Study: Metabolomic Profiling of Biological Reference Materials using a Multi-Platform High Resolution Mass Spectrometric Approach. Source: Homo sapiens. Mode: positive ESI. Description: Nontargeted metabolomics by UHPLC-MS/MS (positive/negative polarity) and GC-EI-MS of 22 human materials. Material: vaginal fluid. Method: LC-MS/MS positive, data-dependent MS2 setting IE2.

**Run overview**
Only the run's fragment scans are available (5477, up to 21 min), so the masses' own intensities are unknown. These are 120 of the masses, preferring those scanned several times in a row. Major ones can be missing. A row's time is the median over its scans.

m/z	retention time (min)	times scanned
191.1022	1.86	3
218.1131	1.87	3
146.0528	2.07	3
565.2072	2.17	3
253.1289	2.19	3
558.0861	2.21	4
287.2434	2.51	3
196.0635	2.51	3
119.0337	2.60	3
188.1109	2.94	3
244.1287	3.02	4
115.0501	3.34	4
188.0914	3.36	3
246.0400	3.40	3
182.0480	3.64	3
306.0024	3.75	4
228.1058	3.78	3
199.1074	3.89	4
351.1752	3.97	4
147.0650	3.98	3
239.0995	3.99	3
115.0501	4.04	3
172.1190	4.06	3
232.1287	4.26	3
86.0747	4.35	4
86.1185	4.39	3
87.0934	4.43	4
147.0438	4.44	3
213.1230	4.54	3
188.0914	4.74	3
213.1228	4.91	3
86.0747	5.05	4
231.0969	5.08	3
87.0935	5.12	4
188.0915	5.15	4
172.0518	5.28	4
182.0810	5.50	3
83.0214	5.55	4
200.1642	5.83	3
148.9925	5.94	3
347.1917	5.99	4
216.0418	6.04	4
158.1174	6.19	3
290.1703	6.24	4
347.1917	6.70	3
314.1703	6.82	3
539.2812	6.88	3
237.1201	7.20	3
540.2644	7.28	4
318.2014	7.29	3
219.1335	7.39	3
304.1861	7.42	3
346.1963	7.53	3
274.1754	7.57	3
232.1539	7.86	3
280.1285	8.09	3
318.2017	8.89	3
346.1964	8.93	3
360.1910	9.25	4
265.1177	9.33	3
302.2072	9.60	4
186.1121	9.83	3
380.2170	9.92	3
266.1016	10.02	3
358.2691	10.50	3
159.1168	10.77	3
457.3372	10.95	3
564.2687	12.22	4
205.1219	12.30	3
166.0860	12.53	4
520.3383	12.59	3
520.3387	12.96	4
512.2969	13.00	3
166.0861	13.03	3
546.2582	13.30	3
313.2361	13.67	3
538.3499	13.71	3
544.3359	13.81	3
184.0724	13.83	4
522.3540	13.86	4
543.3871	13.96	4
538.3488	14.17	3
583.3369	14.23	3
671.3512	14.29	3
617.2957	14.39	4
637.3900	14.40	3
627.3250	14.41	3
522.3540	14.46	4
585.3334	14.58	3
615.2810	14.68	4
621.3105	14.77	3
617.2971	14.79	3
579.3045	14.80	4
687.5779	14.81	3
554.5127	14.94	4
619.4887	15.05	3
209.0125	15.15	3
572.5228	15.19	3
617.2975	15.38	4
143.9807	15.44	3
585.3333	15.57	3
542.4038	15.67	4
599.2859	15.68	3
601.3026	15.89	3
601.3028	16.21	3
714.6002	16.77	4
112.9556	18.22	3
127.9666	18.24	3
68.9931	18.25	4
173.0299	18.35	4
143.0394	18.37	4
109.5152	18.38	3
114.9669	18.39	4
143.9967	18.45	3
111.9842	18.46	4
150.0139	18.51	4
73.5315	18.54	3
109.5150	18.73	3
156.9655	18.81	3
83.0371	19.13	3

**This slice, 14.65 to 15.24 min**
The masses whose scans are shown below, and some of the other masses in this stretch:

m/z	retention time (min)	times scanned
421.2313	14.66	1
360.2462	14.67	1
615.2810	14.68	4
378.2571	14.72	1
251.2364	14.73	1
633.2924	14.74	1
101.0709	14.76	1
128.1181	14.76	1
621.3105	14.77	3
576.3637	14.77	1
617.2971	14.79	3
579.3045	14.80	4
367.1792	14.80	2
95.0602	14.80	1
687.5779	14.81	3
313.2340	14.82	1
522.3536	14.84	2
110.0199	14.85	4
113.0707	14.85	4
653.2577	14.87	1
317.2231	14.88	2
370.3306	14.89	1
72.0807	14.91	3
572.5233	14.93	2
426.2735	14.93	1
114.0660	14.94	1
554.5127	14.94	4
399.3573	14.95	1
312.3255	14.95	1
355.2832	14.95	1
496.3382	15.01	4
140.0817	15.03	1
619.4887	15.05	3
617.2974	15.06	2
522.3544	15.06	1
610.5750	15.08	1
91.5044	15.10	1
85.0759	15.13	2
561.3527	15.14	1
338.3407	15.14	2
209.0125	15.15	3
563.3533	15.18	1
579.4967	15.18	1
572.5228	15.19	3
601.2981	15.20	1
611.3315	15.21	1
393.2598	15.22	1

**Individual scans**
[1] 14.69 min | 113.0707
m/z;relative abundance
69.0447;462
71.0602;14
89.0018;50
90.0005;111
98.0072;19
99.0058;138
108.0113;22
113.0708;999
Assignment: Likely formula C5H8N2O ([M+H]+, ion C5H9N2O+). Estimated probability 0.88.
Peaks:
- 113.0708: precursor
- 69.0447: C3H5N2+ (loss of C2H4O)
Ranked candidates for C5H8N2O [M+H]+:
- OCCn1ccnc1: 0.45
- none of these: 0.55

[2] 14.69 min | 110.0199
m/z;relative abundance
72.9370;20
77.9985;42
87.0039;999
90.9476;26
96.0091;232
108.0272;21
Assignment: Reads as inorganic or metal-containing ion. Estimated probability 0.92.

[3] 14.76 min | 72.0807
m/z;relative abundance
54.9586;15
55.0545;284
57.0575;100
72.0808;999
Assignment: Likely formula C4H9N ([M+H]+, ion C4H10N+). Estimated probability 0.98.
Peaks:
- 72.0808: precursor
- 55.0545: C4H7+ (loss of NH3)
Ranked candidates for C4H9N [M+H]+:
- Pyrrolidine, C1CCNC1: 0.34
- none of these: 0.66

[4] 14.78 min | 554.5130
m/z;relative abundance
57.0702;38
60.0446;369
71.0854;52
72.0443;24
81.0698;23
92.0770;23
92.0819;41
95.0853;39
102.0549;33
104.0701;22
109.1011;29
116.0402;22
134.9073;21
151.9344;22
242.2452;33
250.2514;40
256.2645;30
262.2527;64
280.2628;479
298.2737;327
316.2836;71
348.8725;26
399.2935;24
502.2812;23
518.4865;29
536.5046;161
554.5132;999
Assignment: Likely the lipid Cer 34:1;O3 (C34H67NO4, [M+H]+). Estimated probability 0.72.
Peaks:
- 554.5132: precursor
- 536.5046: C34H66NO3+ (loss of H2O)
- 316.2836: C18H38NO3+
- 298.2737: C18H36NO2+
- 280.2628: C18H34NO+
- 262.2527: C18H32N+
- 109.1011: C8H13+
- 104.0701: C4H10NO2+
- 102.0549: C4H8NO2+
- 95.0853: C7H11+
- 81.0698: C6H9+
- 72.0443: C3H6NO+
- 71.0854: C5H11+
- 60.0446: C2H6NO+
- 57.0702: C4H9+

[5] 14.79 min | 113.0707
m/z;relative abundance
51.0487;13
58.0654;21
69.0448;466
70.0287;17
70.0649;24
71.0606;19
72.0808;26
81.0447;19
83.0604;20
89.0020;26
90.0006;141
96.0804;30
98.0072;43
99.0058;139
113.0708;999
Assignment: Likely formula C5H8N2O ([M+H]+, ion C5H9N2O+). Estimated probability 0.88.
Peaks:
- 113.0708: precursor
- 83.0604: C4H7N2+ (loss of CH2O)
- 81.0447: C4H5N2+ (loss of CH4O)
- 71.0606: C3H7N2+ (loss of C2H2O)
- 70.0649: C4H8N+ (loss of HNCO)
- 69.0448: C3H5N2+ (loss of C2H4O)
- 58.0654: C3H8N+ (loss of C2HNO)
Ranked candidates for C5H8N2O [M+H]+:
- OCCn1ccnc1: 0.45
- none of these: 0.55

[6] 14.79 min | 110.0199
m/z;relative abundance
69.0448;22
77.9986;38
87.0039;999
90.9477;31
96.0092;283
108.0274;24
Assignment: Reads as inorganic or metal-containing ion. Estimated probability 0.92.

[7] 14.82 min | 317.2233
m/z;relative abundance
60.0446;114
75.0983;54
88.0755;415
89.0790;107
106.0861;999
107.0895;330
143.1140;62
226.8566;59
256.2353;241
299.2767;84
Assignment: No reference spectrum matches. No confident formula. Low-mass fragments fit 106.0861 C4H12NO2+, 88.0755 C4H10NO+, 60.0446 C2H6NO+.

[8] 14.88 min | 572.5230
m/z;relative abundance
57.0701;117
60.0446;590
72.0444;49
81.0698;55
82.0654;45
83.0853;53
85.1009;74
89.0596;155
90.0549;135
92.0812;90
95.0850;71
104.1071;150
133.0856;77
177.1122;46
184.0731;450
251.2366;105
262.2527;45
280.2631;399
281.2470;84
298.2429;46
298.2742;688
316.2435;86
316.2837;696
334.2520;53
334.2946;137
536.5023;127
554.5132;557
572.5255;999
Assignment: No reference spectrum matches. No confident formula. Neutral losses: H2O to 554.5132, 2 H2O to 536.5023. Low-mass fragments fit 133.0856 C6H13O3+, 104.1071 C5H14NO+, 95.0850 C7H11+, 90.0549 C3H8NO2+, 89.0596 C4H9O2+, 85.1009 C6H13+, 83.0853 C6H11+, 82.0654 C5H8N+, 81.0698 C6H9+, 72.0444 C3H6NO+, 60.0446 C2H6NO+, 57.0701 C4H9+. Possible markers: 104.1071 (choline), 89.0596 (polyethylene glycol unit).

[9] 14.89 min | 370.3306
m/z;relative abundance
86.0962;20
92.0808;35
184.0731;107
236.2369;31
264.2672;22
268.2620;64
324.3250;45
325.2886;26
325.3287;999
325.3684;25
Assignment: Ion formula C22H44NO3+; adduct and structure open. Some main peaks are unassigned, so the spectrum may be mixed.

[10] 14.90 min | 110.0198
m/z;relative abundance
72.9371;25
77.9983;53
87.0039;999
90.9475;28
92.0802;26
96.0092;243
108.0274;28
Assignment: Reads as inorganic or metal-containing ion. Estimated probability 0.92.

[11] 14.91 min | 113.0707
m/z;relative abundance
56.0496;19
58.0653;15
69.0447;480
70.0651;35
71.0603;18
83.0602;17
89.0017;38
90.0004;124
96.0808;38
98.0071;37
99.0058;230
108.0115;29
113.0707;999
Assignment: Likely formula C5H8N2O ([M+H]+, ion C5H9N2O+). Estimated probability 0.88.
Peaks:
- 113.0707: precursor
- 70.0651: C4H8N+ (loss of HNCO)
- 69.0447: C3H5N2+ (loss of C2H4O)
Ranked candidates for C5H8N2O [M+H]+:
- OCCn1ccnc1: 0.45
- none of these: 0.55

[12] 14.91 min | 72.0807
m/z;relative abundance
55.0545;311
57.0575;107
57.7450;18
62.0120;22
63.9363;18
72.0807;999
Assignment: Likely formula C4H9N ([M+H]+, ion C4H10N+). Estimated probability 0.97.
Peaks:
- 72.0807: precursor
- 55.0545: C4H7+ (loss of NH3)
Ranked candidates for C4H9N [M+H]+:
- Pyrrolidine, C1CCNC1: 0.34
- none of these: 0.66

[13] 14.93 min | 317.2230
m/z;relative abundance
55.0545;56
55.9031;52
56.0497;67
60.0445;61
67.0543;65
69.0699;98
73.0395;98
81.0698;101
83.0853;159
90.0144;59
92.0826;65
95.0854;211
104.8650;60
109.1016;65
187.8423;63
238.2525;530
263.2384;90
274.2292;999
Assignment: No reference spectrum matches. No confident formula. Low-mass fragments fit 109.1016 C8H13+, 95.0854 C7H11+, 83.0853 C6H11+, 81.0698 C6H9+, 73.0395 C2H5N2O+, 69.0699 C5H9+, 67.0543 C5H7+, 60.0445 C2H6NO+, 56.0497 C3H6N+, 55.0545 C4H7+.

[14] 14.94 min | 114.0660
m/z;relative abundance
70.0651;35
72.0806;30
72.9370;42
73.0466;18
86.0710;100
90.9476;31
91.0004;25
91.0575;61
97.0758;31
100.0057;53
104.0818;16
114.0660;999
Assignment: Likely formula C4H7N3O ([M+H]+, ion C4H8N3O+).

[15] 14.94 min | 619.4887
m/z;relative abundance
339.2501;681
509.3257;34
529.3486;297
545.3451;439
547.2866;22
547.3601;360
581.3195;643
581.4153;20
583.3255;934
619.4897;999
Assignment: Tentative composition C36H68NaO6+. This ion alone may not settle the call.

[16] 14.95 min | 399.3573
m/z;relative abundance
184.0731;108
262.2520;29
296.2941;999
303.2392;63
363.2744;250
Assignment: Likely pendecamaine, CCCCCCCCCCCCCCCC(=O)NCCC[N+](C)(C)CC(=O)[O-] or a close isomer (C23H46N2O3, [M+H]+). Estimated probability 0.78.
Peaks:
- 296.2941: C19H38NO+

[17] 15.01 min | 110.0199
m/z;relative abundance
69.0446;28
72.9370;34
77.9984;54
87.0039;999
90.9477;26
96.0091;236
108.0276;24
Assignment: Reads as inorganic or metal-containing ion. Estimated probability 0.92.

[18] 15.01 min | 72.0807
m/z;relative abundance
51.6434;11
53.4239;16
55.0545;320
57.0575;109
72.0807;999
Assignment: Likely formula C4H9N ([M+H]+, ion C4H10N+). Estimated probability 0.92.
Peaks:
- 72.0807: precursor
- 55.0545: C4H7+ (loss of NH3)
Ranked candidates:
- Pyrrolidine, C1CCNC1 as [M+H]+: 0.38
- 1-amino-2-methylpropan-2-ol, CC(C)(O)CN as [M+H-H2O]+: 0.05
- none of these: 0.57

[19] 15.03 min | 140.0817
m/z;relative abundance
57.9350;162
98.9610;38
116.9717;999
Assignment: Tentative composition C6H10N3O+. Some main peaks are unassigned, so the spectrum may be mixed.

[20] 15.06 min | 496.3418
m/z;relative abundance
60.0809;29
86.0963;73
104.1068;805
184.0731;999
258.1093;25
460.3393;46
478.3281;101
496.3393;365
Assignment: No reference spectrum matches. Tentative formulas, best first: C26H51NNaO4S+ 0.12. Low-mass fragments fit 104.1068 C5H14NO+, 86.0963 C5H12N+. Possible markers: 104.1068 (choline).

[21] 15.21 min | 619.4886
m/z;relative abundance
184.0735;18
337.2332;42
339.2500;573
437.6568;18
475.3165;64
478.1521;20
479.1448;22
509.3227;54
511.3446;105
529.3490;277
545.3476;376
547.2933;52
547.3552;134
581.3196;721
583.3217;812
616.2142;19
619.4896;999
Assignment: Tentative composition C36H68NaO6+. This ion alone may not settle the call.

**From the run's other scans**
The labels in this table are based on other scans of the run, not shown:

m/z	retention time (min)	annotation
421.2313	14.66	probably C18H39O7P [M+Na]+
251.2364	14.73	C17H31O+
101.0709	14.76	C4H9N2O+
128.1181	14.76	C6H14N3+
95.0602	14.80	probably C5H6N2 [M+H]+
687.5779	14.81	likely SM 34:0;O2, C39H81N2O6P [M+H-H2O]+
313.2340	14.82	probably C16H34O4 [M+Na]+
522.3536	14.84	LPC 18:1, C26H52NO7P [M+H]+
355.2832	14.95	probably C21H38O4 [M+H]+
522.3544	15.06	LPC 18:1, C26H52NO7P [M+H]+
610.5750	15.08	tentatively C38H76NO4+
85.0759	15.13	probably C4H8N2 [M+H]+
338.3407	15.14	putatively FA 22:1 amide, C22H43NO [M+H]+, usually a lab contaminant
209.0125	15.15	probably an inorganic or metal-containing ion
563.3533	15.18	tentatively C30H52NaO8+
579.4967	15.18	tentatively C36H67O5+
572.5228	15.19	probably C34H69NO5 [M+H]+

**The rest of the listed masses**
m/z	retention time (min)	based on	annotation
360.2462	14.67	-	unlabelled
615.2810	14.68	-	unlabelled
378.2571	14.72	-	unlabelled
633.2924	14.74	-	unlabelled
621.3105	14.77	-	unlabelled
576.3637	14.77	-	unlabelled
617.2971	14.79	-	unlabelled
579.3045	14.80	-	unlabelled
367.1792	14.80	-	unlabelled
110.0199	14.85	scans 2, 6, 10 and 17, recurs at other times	probably an inorganic or metal-containing ion (perhaps background, or a peak's tail)
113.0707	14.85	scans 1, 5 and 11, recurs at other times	probably C5H8N2O [M+H]+ (perhaps background, or a peak's tail)
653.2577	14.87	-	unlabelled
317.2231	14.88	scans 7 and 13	unlabelled
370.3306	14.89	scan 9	probably C22H44NO3+ (the spectrum may be mixed)
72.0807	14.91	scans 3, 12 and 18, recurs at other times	probably C4H9N [M+H]+ (perhaps background, or a peak's tail)
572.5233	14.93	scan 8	unlabelled
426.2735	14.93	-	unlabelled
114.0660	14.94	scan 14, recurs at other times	probably C4H7N3O [M+H]+ (perhaps background, or a peak's tail)
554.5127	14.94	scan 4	likely Cer 34:1;O3, C34H67NO4 [M+H]+
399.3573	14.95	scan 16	likely pendecamaine or an isomer, C23H46N2O3 [M+H]+, usually a lab contaminant
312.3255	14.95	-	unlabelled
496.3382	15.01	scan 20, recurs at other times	unlabelled (perhaps background, or a peak's tail)
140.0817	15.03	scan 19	tentatively C6H10N3O+ (the spectrum may be mixed)
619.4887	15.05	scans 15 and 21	tentatively C36H68NaO6+
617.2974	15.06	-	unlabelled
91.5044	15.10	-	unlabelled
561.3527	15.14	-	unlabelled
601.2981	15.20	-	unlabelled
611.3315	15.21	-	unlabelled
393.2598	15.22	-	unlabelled